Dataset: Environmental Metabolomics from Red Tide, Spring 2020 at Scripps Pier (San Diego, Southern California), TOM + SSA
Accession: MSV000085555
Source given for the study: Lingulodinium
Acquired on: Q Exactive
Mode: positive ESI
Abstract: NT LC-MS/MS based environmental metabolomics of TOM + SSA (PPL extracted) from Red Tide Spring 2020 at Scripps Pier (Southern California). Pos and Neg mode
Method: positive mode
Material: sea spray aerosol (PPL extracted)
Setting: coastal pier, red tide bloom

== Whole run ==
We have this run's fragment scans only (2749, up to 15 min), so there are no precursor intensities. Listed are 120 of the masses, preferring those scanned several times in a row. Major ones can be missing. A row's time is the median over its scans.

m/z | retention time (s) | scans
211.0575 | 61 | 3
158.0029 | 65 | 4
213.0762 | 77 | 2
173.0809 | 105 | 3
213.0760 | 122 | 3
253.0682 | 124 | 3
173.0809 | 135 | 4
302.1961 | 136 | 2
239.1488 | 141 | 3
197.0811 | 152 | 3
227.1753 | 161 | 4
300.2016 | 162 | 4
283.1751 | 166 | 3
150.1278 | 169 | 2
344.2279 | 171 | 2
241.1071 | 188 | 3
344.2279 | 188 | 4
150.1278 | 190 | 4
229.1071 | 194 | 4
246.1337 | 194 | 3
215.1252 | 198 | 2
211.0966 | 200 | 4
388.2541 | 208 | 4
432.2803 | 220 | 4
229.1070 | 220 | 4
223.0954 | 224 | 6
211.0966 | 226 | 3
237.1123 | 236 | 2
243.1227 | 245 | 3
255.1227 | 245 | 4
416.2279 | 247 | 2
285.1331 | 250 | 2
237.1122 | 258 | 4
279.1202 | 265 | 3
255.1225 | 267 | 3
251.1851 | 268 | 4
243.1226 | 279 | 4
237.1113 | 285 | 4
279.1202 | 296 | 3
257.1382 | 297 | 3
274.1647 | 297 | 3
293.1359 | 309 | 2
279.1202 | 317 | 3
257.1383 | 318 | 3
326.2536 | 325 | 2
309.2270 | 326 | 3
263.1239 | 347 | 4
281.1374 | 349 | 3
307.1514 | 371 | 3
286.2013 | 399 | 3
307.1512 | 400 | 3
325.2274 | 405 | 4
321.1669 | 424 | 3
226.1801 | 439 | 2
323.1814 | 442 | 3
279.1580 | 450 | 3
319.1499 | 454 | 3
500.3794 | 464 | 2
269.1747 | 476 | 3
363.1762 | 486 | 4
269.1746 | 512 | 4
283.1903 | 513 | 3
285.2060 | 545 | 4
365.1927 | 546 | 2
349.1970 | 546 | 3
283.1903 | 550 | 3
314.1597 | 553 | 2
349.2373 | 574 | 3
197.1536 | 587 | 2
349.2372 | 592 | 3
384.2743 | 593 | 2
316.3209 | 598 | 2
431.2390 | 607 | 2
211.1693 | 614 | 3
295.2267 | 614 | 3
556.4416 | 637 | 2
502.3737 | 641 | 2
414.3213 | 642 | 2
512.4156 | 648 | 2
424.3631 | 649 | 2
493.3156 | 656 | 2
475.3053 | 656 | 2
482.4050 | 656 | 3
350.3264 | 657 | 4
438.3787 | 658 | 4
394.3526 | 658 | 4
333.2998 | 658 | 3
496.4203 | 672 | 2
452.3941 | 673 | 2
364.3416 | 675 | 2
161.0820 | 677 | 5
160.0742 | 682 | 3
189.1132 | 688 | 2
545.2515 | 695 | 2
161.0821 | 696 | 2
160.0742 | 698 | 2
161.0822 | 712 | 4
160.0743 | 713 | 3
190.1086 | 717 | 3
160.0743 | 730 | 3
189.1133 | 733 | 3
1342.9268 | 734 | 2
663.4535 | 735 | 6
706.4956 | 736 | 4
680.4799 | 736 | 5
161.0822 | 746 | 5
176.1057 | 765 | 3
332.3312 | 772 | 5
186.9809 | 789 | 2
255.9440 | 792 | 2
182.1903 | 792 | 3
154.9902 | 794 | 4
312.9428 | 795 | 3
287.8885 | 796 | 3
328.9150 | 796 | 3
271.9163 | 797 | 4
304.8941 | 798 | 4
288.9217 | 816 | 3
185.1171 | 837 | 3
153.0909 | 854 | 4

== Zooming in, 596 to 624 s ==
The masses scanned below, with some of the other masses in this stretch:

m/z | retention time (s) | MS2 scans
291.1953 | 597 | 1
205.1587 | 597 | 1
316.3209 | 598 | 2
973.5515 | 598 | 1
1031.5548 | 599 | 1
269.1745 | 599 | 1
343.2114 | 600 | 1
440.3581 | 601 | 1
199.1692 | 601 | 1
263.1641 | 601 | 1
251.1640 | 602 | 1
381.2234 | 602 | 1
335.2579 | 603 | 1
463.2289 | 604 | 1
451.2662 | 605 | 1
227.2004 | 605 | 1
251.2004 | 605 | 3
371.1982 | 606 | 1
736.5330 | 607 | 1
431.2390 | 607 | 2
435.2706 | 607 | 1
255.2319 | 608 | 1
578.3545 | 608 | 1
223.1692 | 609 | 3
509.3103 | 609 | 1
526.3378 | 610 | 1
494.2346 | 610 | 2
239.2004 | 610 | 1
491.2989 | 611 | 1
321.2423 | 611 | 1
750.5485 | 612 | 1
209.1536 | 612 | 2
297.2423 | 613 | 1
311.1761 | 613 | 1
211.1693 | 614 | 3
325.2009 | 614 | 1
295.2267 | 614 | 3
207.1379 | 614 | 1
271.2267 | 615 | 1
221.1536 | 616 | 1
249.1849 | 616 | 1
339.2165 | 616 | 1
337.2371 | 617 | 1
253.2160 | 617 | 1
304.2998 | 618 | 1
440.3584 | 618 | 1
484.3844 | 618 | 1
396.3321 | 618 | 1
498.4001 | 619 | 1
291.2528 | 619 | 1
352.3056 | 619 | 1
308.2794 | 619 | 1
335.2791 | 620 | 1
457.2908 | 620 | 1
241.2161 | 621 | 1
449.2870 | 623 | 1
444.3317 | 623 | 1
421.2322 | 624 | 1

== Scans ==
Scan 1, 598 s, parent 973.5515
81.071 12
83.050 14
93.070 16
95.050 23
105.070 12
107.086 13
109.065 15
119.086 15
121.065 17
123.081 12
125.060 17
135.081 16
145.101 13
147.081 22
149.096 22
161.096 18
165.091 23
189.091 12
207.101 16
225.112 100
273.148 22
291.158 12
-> Small ions: 161.096 C11H13O+, 145.101 C11H13+, 125.060 C7H9O2+, 121.065 C8H9O+, 119.086 C9H11+, 109.065 C7H9O+, 107.086 C8H11+, 105.070 C8H9+, 95.050 C6H7O+, 93.070 C7H9+, 83.050 C5H7O+, 81.071 C6H9+. Formula: undetermined. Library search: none.

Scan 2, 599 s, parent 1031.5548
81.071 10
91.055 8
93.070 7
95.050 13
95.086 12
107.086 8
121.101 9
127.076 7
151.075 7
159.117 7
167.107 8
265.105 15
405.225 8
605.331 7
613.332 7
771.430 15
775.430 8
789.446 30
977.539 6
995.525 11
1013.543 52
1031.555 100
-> Small ions: 159.117 C12H15+, 127.076 C7H11O2+, 107.086 C8H11+, 95.086 C7H11+, 95.050 C6H7O+, 93.070 C7H9+, 91.055 C7H7+. Commonly read as 91.055 (benzyl or tropylium), though other structures fit. Formula: undetermined. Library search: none.

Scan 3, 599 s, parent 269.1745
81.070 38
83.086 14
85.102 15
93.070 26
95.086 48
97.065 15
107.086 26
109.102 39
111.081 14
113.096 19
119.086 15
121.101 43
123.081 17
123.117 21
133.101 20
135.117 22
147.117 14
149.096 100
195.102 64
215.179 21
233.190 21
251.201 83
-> C15H25O4+; most likely C15H24O4 as [M+H]+. No structure assigned.
Peak assignments: 81.070 C6H9+; 83.086 C6H11+; 85.102 C6H13+; 93.070 C7H9+; 95.086 C7H11+; 97.065 C6H9O+; 107.086 C8H11+; 109.102 C8H13+; 111.081 C7H11O+; 113.096 C7H13O+; 119.086 C9H11+; 123.117 C9H15+; 195.102 C11H15O3+ (C4H10O lost)

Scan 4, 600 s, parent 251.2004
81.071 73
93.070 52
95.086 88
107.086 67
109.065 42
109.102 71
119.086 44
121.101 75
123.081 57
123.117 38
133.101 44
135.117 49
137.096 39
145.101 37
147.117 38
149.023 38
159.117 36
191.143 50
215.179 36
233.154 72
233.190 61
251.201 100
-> Composition C16H27O2+; not identified further.
Peak assignments: 81.071 C6H9+; 93.070 C7H9+; 95.086 C7H11+; 107.086 C8H11+; 109.065 C7H9O+; 109.102 C8H13+; 119.086 C9H11+; 123.117 C9H15+; 191.143 C13H19O+ (C3H8O lost); 215.179 C16H23+ (2 H2O lost); 233.190 C16H25O+ (H2O lost); 251.201 C16H27O2+ (precursor)

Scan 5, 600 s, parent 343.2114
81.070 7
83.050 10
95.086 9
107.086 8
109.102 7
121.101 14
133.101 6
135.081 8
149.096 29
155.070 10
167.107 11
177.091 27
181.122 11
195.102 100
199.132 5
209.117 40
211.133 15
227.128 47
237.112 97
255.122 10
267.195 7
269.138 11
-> C18H31O6+; most likely C18H30O6 as [M+H]+. No structure assigned.
Peak assignments: 81.070 C6H9+; 83.050 C5H7O+; 95.086 C7H11+; 107.086 C8H11+; 109.102 C8H13+; 155.070 C8H11O3+; 167.107 C10H15O2+; 177.091 C11H13O2+; 181.122 C11H17O2+; 195.102 C11H15O3+; 199.132 C11H19O3+; 209.117 C12H17O3+; 211.133 C12H19O3+; 227.128 C12H19O4+; 255.122 C13H19O5+ (C5H12O lost); 267.195 C16H27O3+ (C2H4O3 lost); 269.138 C14H21O5+ (C4H10O lost)

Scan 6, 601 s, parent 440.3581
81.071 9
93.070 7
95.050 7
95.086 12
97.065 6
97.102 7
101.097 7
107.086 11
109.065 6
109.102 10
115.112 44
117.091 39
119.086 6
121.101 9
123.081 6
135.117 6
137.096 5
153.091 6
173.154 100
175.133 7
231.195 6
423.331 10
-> C22H50NO7+; most likely C22H46O7 as [M+NH4]+. No structure assigned. Likely class: Organooxygen compounds.
Chance of each structure for C22H46O7 [M+NH4]+: CCCCOCC(C)OCC(C)OCC(C)OCC(C)OCC(C)OCC(C)O 24%; CCCCOC(C)COC(C)COC(C)COC(C)COC(C)COC(C)CO 7%; something else 69%
Peak assignments: 81.071 C6H9+; 93.070 C7H9+; 95.050 C6H7O+; 95.086 C7H11+; 97.065 C6H9O+; 97.102 C7H13+; 101.097 C6H13O+; 107.086 C8H11+; 109.065 C7H9O+; 109.102 C8H13+; 115.112 C7H15O+; 117.091 C6H13O2+; 119.086 C9H11+; 153.091 C9H13O2+; 173.154 C10H21O2+; 175.133 C9H19O3+; 231.195 C13H27O3+; 423.331 C22H47O7+ (NH3 lost)

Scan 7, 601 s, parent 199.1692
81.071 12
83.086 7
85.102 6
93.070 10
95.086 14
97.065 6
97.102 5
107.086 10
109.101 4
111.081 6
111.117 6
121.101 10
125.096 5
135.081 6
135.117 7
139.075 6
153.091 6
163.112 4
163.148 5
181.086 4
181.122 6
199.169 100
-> C12H23O2+; most likely C12H22O2 as [M+H]+. No structure assigned.
Chance of each structure for C12H22O2 [M+H]+: 9-Decenyl acetate, C=CCCCCCCCCOC(C)=O 6%; Allyl nonanoate, C=CCOC(=O)CCCCCCCC 5%; something else 89%
Peak assignments: 81.071 C6H9+; 83.086 C6H11+; 85.102 C6H13+; 93.070 C7H9+; 95.086 C7H11+; 97.065 C6H9O+; 97.102 C7H13+; 107.086 C8H11+; 109.101 C8H13+ (C4H10O2 lost); 111.081 C7H11O+ (C5H12O lost); 111.117 C8H15+ (C4H8O2 lost); 125.096 C8H13O+ (C4H10O lost); 163.148 C12H19+ (2 H2O lost); 199.169 C12H23O2+ (precursor)

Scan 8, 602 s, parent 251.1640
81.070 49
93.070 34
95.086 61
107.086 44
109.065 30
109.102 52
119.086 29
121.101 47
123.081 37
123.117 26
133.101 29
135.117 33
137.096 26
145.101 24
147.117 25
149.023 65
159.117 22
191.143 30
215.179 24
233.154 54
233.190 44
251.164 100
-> Composition C15H23O3+; not identified further.
Peak assignments: 81.070 C6H9+; 93.070 C7H9+; 95.086 C7H11+; 107.086 C8H11+; 109.065 C7H9O+; 109.102 C8H13+; 119.086 C9H11+; 123.117 C9H15+; 145.101 C11H13+; 159.117 C12H15+ (C3H8O3 lost); 191.143 C13H19O+ (C2H4O2 lost); 233.154 C15H21O2+ (H2O lost); 251.164 C15H23O3+ (precursor)

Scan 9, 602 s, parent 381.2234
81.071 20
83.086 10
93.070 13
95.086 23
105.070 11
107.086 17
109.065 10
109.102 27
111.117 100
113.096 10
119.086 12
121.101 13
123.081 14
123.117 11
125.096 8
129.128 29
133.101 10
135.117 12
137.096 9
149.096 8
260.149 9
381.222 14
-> Formula C19H34O6 ([M+Na]+), rings plus double bonds: 3. No structure assigned.
Peak assignments: 81.071 C6H9+; 83.086 C6H11+; 93.070 C7H9+; 95.086 C7H11+; 105.070 C8H9+; 107.086 C8H11+; 109.065 C7H9O+; 109.102 C8H13+; 111.117 C8H15+; 113.096 C7H13O+; 119.086 C9H11+; 123.117 C9H15+; 125.096 C8H13O+; 129.128 C8H17O+; 381.222 C19H34NaO6+ (precursor)

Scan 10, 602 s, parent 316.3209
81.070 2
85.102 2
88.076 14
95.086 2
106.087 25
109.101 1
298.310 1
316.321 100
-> Composition C19H42NO2+; not identified further.
Peak assignments: 81.070 C6H9+; 85.102 C6H13+; 95.086 C7H11+; 109.101 C8H13+; 298.310 C19H40NO+ (H2O lost); 316.321 C19H42NO2+ (precursor)

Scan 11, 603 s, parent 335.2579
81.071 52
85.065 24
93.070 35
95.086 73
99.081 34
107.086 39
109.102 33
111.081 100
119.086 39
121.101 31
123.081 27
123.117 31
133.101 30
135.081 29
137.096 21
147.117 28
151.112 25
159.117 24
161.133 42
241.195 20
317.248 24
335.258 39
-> Composition C21H35O3+; not identified further.
Peak assignments: 81.071 C6H9+; 85.065 C5H9O+; 93.070 C7H9+; 95.086 C7H11+; 99.081 C6H11O+; 107.086 C8H11+; 109.102 C8H13+; 111.081 C7H11O+; 119.086 C9H11+; 123.117 C9H15+; 151.112 C10H15O+; 159.117 C12H15+; 161.133 C12H17+; 241.195 C18H25+; 317.248 C21H33O2+ (H2O lost); 335.258 C21H35O3+ (precursor)

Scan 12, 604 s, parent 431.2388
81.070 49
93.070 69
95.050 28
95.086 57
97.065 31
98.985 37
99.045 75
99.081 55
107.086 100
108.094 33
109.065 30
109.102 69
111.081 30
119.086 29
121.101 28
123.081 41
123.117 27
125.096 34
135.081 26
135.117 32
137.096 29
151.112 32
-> Formula C23H36O6 ([M+Na]+), rings plus double bonds: 6. No structure assigned.
Peak assignments: 81.070 C6H9+; 93.070 C7H9+; 95.050 C6H7O+; 95.086 C7H11+; 97.065 C6H9O+; 99.045 C5H7O2+; 99.081 C6H11O+; 107.086 C8H11+; 109.065 C7H9O+; 109.102 C8H13+; 111.081 C7H11O+; 119.086 C9H11+; 123.117 C9H15+; 125.096 C8H13O+; 151.112 C10H15O+

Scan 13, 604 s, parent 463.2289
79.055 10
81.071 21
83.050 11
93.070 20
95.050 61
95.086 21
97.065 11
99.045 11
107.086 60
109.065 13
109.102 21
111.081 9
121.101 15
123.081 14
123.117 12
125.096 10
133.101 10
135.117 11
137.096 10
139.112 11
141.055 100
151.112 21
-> Small ions: 151.112 C10H15O+, 141.055 C7H9O3+, 139.112 C9H15O+, 125.096 C8H13O+, 123.117 C9H15+, 111.081 C7H11O+, 109.102 C8H13+, 109.065 C7H9O+, 107.086 C8H11+, 99.045 C5H7O2+, 97.065 C6H9O+, 95.086 C7H11+, 95.050 C6H7O+, 93.070 C7H9+. Formula: undetermined. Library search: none.

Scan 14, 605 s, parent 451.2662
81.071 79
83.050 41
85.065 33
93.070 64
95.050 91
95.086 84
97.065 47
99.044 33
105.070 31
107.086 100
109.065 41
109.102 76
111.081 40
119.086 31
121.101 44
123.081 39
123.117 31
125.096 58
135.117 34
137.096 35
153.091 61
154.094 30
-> Small ions: 125.096 C8H13O+, 123.117 C9H15+, 119.086 C9H11+, 111.081 C7H11O+, 109.102 C8H13+, 109.065 C7H9O+, 107.086 C8H11+, 105.070 C8H9+, 99.044 C5H7O2+, 97.065 C6H9O+, 95.086 C7H11+, 95.050 C6H7O+, 93.070 C7H9+, 85.065 C5H9O+, 83.050 C5H7O+. Ranked ion formulas (unconfirmed): C23H40NaO7+, score 0.20. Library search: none.

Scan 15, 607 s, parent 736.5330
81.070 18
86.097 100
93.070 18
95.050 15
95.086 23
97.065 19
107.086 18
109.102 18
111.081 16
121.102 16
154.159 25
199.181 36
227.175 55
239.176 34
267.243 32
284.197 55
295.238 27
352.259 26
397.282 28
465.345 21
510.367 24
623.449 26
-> C38H70N7O7+; most likely C38H69N7O7 as [M+H]+. No structure assigned. Likely class: Carboxylic acids and derivatives.
Peak assignments: 81.070 C6H9+; 86.097 C5H12N+; 93.070 C7H9+; 95.050 C6H7O+; 95.086 C7H11+; 97.065 C6H9O+; 107.086 C8H11+; 109.102 C8H13+; 111.081 C7H11O+; 154.159 C10H20N+; 199.181 C11H23N2O+; 227.175 C12H23N2O2+; 239.176 C13H23N2O2+; 284.197 C14H26N3O3+; 295.238 C17H31N2O2+; 352.259 C17H32N6O2+•; 397.282 C20H37N4O4+; 465.345 C25H45N4O4+; 623.449 C32H59N6O6+

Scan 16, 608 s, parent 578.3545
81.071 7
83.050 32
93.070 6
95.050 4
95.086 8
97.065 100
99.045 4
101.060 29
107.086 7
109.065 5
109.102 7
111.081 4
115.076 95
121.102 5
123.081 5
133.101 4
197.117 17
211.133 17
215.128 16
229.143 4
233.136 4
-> Small ions: 115.076 C6H11O2+, 109.102 C8H13+, 107.086 C8H11+, 101.060 C5H9O2+, 97.065 C6H9O+, 95.086 C7H11+, 93.070 C7H9+. Formula: undetermined. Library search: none.

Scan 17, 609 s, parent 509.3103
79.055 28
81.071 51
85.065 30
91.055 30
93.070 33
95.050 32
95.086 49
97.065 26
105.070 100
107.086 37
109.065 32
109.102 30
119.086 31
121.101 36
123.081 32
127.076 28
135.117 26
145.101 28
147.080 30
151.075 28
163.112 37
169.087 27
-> Tentative composition C28H45O8+.
Peak assignments: 79.055 C6H7+; 81.071 C6H9+; 85.065 C5H9O+; 91.055 C7H7+; 93.070 C7H9+; 95.050 C6H7O+; 95.086 C7H11+; 97.065 C6H9O+; 105.070 C8H9+; 107.086 C8H11+; 109.065 C7H9O+; 109.102 C8H13+; 119.086 C9H11+; 127.076 C7H11O2+; 145.101 C11H13+; 147.080 C10H11O+; 151.075 C9H11O2+; 163.112 C11H15O+; 169.087 C9H13O3+

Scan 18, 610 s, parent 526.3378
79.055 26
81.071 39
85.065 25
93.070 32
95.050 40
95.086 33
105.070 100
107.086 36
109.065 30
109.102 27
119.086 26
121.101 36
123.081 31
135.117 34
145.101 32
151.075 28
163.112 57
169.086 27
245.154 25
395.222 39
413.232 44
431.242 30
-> C28H48NO8+; most likely C28H44O8 as [M+NH4]+. No structure assigned.
Peak assignments: 79.055 C6H7+; 81.071 C6H9+; 85.065 C5H9O+; 93.070 C7H9+; 95.050 C6H7O+; 95.086 C7H11+; 105.070 C8H9+; 107.086 C8H11+; 109.065 C7H9O+; 109.102 C8H13+; 119.086 C9H11+; 145.101 C11H13+; 151.075 C9H11O2+; 163.112 C11H15O+; 169.086 C9H13O3+; 245.154 C16H21O2+; 395.222 C25H31O4+; 413.232 C25H33O5+

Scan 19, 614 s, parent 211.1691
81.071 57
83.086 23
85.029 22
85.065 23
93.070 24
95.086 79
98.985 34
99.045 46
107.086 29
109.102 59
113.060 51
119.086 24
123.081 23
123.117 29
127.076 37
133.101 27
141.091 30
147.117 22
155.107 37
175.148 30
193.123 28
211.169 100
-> C13H23O2+; most likely C13H22O2 as [M+H]+. No structure assigned.
Chance of each structure for C13H22O2 [M+H]+: prop-2-ynyl decanoate, C#CCOC(=O)CCCCCCCCC 6%; 5-nonyl-3H-furan-2-one, CCCCCCCCCC1=CCC(=O)O1 4%; 10-methyldodec-3-en-4-olide, CCC(C)CCCCCC1=CCC(=O)O1 3%; something else 87%
Peak assignments: 81.071 C6H9+; 83.086 C6H11+; 85.029 C4H5O2+; 85.065 C5H9O+; 93.070 C7H9+; 95.086 C7H11+; 99.045 C5H7O2+; 107.086 C8H11+; 109.102 C8H13+; 113.060 C6H9O2+ (C7H14 lost); 123.117 C9H15+ (C4H8O2 lost); 127.076 C7H11O2+ (C6H12 lost); 141.091 C8H13O2+ (C5H10 lost); 155.107 C9H15O2+ (C4H8 lost); 175.148 C13H19+ (2 H2O lost); 211.169 C13H23O2+ (precursor)

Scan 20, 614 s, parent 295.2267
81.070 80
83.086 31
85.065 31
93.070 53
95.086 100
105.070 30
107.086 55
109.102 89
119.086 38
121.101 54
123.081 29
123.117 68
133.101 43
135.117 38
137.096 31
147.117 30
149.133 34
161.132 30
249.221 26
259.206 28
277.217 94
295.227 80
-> Composition C18H31O3+; not identified further.
Peak assignments: 81.070 C6H9+; 83.086 C6H11+; 85.065 C5H9O+; 93.070 C7H9+; 95.086 C7H11+; 105.070 C8H9+; 107.086 C8H11+; 109.102 C8H13+; 119.086 C9H11+; 123.117 C9H15+; 149.133 C11H17+; 161.132 C12H17+; 249.221 C17H29O+ (CH2O2 lost); 259.206 C18H27O+ (2 H2O lost); 277.217 C18H29O2+ (H2O lost); 295.227 C18H31O3+ (precursor)

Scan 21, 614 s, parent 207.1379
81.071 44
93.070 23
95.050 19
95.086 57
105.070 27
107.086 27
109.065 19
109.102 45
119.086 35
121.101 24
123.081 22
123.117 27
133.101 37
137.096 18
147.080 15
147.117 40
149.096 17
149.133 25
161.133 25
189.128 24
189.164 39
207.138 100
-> Composition C13H19O2+; not identified further.
Peak assignments: 81.071 C6H9+; 93.070 C7H9+; 95.050 C6H7O+; 95.086 C7H11+; 105.070 C8H9+; 107.086 C8H11+; 109.065 C7H9O+ (C6H10O lost); 109.102 C8H13+ (C5H6O2 lost); 119.086 C9H11+ (C4H8O2 lost); 123.117 C9H15+ (C4H4O2 lost); 147.080 C10H11O+ (C3H8O lost); 149.133 C11H17+ (C2H2O2 lost); 161.133 C12H17+ (CH2O2 lost); 189.128 C13H17O+ (H2O lost); 207.138 C13H19O2+ (precursor)

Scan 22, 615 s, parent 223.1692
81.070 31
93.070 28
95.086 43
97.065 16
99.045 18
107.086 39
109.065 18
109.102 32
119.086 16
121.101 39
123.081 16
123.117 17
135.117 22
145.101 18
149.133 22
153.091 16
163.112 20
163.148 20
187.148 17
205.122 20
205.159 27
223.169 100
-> Composition C14H23O2+; not identified further.
Peak assignments: 81.070 C6H9+; 93.070 C7H9+; 95.086 C7H11+; 97.065 C6H9O+; 99.045 C5H7O2+; 107.086 C8H11+; 109.065 C7H9O+; 109.102 C8H13+; 119.086 C9H11+; 123.117 C9H15+; 145.101 C11H13+; 149.133 C11H17+ (C3H6O2 lost); 153.091 C9H13O2+ (C5H10 lost); 163.112 C11H15O+ (C3H8O lost); 163.148 C12H19+ (C2H4O2 lost); 187.148 C14H19+ (2 H2O lost); 205.159 C14H21O+ (H2O lost); 223.169 C14H23O2+ (precursor)

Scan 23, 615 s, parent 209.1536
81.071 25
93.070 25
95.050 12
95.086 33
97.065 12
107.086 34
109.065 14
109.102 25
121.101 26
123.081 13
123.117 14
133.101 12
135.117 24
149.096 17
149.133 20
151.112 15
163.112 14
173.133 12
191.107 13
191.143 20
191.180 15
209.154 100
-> Composition C13H21O2+; not identified further.
Peak assignments: 81.071 C6H9+; 93.070 C7H9+; 95.050 C6H7O+; 95.086 C7H11+; 97.065 C6H9O+; 107.086 C8H11+; 109.065 C7H9O+; 109.102 C8H13+; 123.117 C9H15+ (C4H6O2 lost); 149.133 C11H17+ (C2H4O2 lost); 151.112 C10H15O+ (C3H6O lost); 163.112 C11H15O+ (C2H6O lost); 173.133 C13H17+ (2 H2O lost); 191.143 C13H19O+ (H2O lost); 209.154 C13H21O2+ (precursor)

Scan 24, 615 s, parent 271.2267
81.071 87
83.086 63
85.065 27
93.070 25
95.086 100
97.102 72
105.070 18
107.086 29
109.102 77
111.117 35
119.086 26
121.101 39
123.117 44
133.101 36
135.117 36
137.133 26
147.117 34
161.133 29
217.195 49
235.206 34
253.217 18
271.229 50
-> Mass differences fit H2O to 253.217, 2 H2O to 235.206, 3 H2O to 217.195. Small ions: 137.133 C10H17+, 123.117 C9H15+, 111.117 C8H15+, 109.102 C8H13+, 97.102 C7H13+, 95.086 C7H11+, 85.065 C5H9O+, 83.086 C6H11+. Formula: undetermined. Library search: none.

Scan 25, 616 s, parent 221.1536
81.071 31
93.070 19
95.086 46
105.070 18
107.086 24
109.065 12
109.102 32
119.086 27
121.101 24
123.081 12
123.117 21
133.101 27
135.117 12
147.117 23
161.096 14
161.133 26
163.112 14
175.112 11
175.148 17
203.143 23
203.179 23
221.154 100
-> Composition C14H21O2+; not identified further.
Peak assignments: 81.071 C6H9+; 93.070 C7H9+; 95.086 C7H11+; 105.070 C8H9+; 107.086 C8H11+; 109.065 C7H9O+; 109.102 C8H13+; 119.086 C9H11+; 123.117 C9H15+ (C5H6O2 lost); 161.096 C11H13O+ (C3H8O lost); 161.133 C12H17+ (C2H4O2 lost); 163.112 C11H15O+ (C3H6O lost); 175.112 C12H15O+ (C2H6O lost); 175.148 C13H19+ (CH2O2 lost); 203.143 C14H19O+ (H2O lost); 221.154 C14H21O2+ (precursor)

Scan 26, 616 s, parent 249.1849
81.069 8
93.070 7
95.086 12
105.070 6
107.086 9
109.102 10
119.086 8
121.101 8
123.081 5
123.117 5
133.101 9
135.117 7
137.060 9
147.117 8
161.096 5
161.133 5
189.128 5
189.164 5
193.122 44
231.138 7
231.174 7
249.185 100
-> Composition C16H25O2+; not identified further.
Peak assignments: 81.069 C6H9+; 93.070 C7H9+; 95.086 C7H11+; 105.070 C8H9+; 107.086 C8H11+; 109.102 C8H13+; 119.086 C9H11+; 123.117 C9H15+; 137.060 C8H9O2+; 161.096 C11H13O+ (C5H12O lost); 161.133 C12H17+ (C4H8O2 lost); 189.128 C13H17O+ (C3H8O lost); 189.164 C14H21+ (C2H4O2 lost); 193.122 C12H17O2+ (C4H8 lost); 231.174 C16H23O+ (H2O lost); 249.185 C16H25O2+ (precursor)

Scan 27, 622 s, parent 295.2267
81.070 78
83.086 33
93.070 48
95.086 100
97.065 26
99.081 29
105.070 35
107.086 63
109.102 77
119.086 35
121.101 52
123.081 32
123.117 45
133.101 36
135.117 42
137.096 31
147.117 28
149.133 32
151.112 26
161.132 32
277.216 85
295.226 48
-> Composition C18H31O3+; not identified further.
Peak assignments: 81.070 C6H9+; 83.086 C6H11+; 93.070 C7H9+; 95.086 C7H11+; 97.065 C6H9O+; 99.081 C6H11O+; 105.070 C8H9+; 107.086 C8H11+; 109.102 C8H13+; 119.086 C9H11+; 123.117 C9H15+; 149.133 C11H17+; 151.112 C10H15O+; 161.132 C12H17+; 277.216 C18H29O2+ (H2O lost); 295.226 C18H31O3+ (precursor)

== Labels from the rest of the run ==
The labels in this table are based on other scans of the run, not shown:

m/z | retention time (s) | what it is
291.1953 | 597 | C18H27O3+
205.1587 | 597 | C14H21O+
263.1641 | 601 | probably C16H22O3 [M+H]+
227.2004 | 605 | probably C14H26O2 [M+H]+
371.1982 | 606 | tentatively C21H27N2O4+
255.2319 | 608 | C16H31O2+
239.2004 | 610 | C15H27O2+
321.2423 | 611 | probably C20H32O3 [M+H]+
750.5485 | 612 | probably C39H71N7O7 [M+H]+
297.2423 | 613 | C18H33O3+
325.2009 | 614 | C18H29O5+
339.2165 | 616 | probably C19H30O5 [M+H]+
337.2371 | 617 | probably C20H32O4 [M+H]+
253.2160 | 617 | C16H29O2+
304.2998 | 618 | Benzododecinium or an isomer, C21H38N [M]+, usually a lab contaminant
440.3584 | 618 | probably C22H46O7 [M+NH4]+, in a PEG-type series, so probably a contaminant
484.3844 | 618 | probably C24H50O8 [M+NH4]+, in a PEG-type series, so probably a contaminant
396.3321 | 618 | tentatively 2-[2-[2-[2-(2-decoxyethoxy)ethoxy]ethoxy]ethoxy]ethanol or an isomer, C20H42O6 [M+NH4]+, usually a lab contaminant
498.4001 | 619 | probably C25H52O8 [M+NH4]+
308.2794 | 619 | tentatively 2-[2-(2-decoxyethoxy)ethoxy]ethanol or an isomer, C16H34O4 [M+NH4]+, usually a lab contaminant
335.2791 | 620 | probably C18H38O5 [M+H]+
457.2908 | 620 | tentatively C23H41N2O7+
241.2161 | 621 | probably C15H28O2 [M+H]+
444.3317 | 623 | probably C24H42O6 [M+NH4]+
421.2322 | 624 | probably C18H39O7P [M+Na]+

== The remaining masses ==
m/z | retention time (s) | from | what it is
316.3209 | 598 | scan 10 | C19H42NO2+
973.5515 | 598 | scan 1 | unknown
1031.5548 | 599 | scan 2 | unknown
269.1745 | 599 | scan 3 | probably C15H24O4 [M+H]+
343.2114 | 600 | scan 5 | probably C18H30O6 [M+H]+
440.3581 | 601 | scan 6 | probably C22H46O7 [M+NH4]+, in a PEG-type series, so probably a contaminant
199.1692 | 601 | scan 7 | probably C12H22O2 [M+H]+
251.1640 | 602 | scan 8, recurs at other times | C15H23O3+ (perhaps background, or a peak's tail)
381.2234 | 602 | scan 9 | probably C19H34O6 [M+Na]+
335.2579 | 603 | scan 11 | C21H35O3+
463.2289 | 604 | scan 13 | unknown
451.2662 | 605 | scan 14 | unknown
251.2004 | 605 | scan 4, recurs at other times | C16H27O2+ (perhaps background, or a peak's tail)
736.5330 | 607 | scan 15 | probably C38H69N7O7 [M+H]+
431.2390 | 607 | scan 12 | probably C23H36O6 [M+Na]+
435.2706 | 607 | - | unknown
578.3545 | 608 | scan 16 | unknown
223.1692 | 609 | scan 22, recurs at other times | C14H23O2+ (perhaps background, or a peak's tail)
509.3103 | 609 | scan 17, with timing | probably [M+H]+ of the molecule that gives 526.3378 (C28H44O8)
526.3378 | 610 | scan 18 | probably C28H44O8 [M+NH4]+
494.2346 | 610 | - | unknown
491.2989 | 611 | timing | probably [M+H-H2O]+ of the molecule that gives 526.3378 (C28H44O8)
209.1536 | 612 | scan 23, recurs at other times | C13H21O2+ (perhaps background, or a peak's tail)
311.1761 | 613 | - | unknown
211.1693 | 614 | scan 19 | probably C13H22O2 [M+H]+
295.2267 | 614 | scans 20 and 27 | C18H31O3+
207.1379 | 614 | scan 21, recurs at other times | C13H19O2+ (perhaps background, or a peak's tail)
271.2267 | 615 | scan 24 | unknown
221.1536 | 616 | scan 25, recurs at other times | C14H21O2+ (perhaps background, or a peak's tail)
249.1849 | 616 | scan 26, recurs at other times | C16H25O2+ (perhaps background, or a peak's tail)
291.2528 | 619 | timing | probably [M+H]+ of the molecule that gives 308.2794 (tentatively 2-[2-(2-decoxyethoxy)ethoxy]ethanol or an isomer), usually a lab contaminant
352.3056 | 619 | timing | probably [M+NH4]+ of the molecule that gives 335.2791 (C18H38O5)
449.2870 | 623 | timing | probably [M+Na]+ of the molecule that gives 444.3317 (C24H42O6)

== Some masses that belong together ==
- At 610 s, 3 masses probably come from one molecule, C28H44O8: 526.3378 [M+NH4]+, 509.3103 [M+H]+ and 491.2989 [M+H-H2O]+.
- At 619 s, 2 masses probably come from one molecule, tentatively 2-[2-(2-decoxyethoxy)ethoxy]ethanol or an isomer (C16H34O4), usually a lab contaminant: 308.2794 [M+NH4]+ and 291.2528 [M+H]+.
- At 620 s, 2 masses probably come from one molecule, C18H38O5: 335.2791 [M+H]+ and 352.3056 [M+NH4]+.
- At 623 s, 2 masses probably come from one molecule, C24H42O6: 444.3317 [M+NH4]+ and 449.2870 [M+Na]+.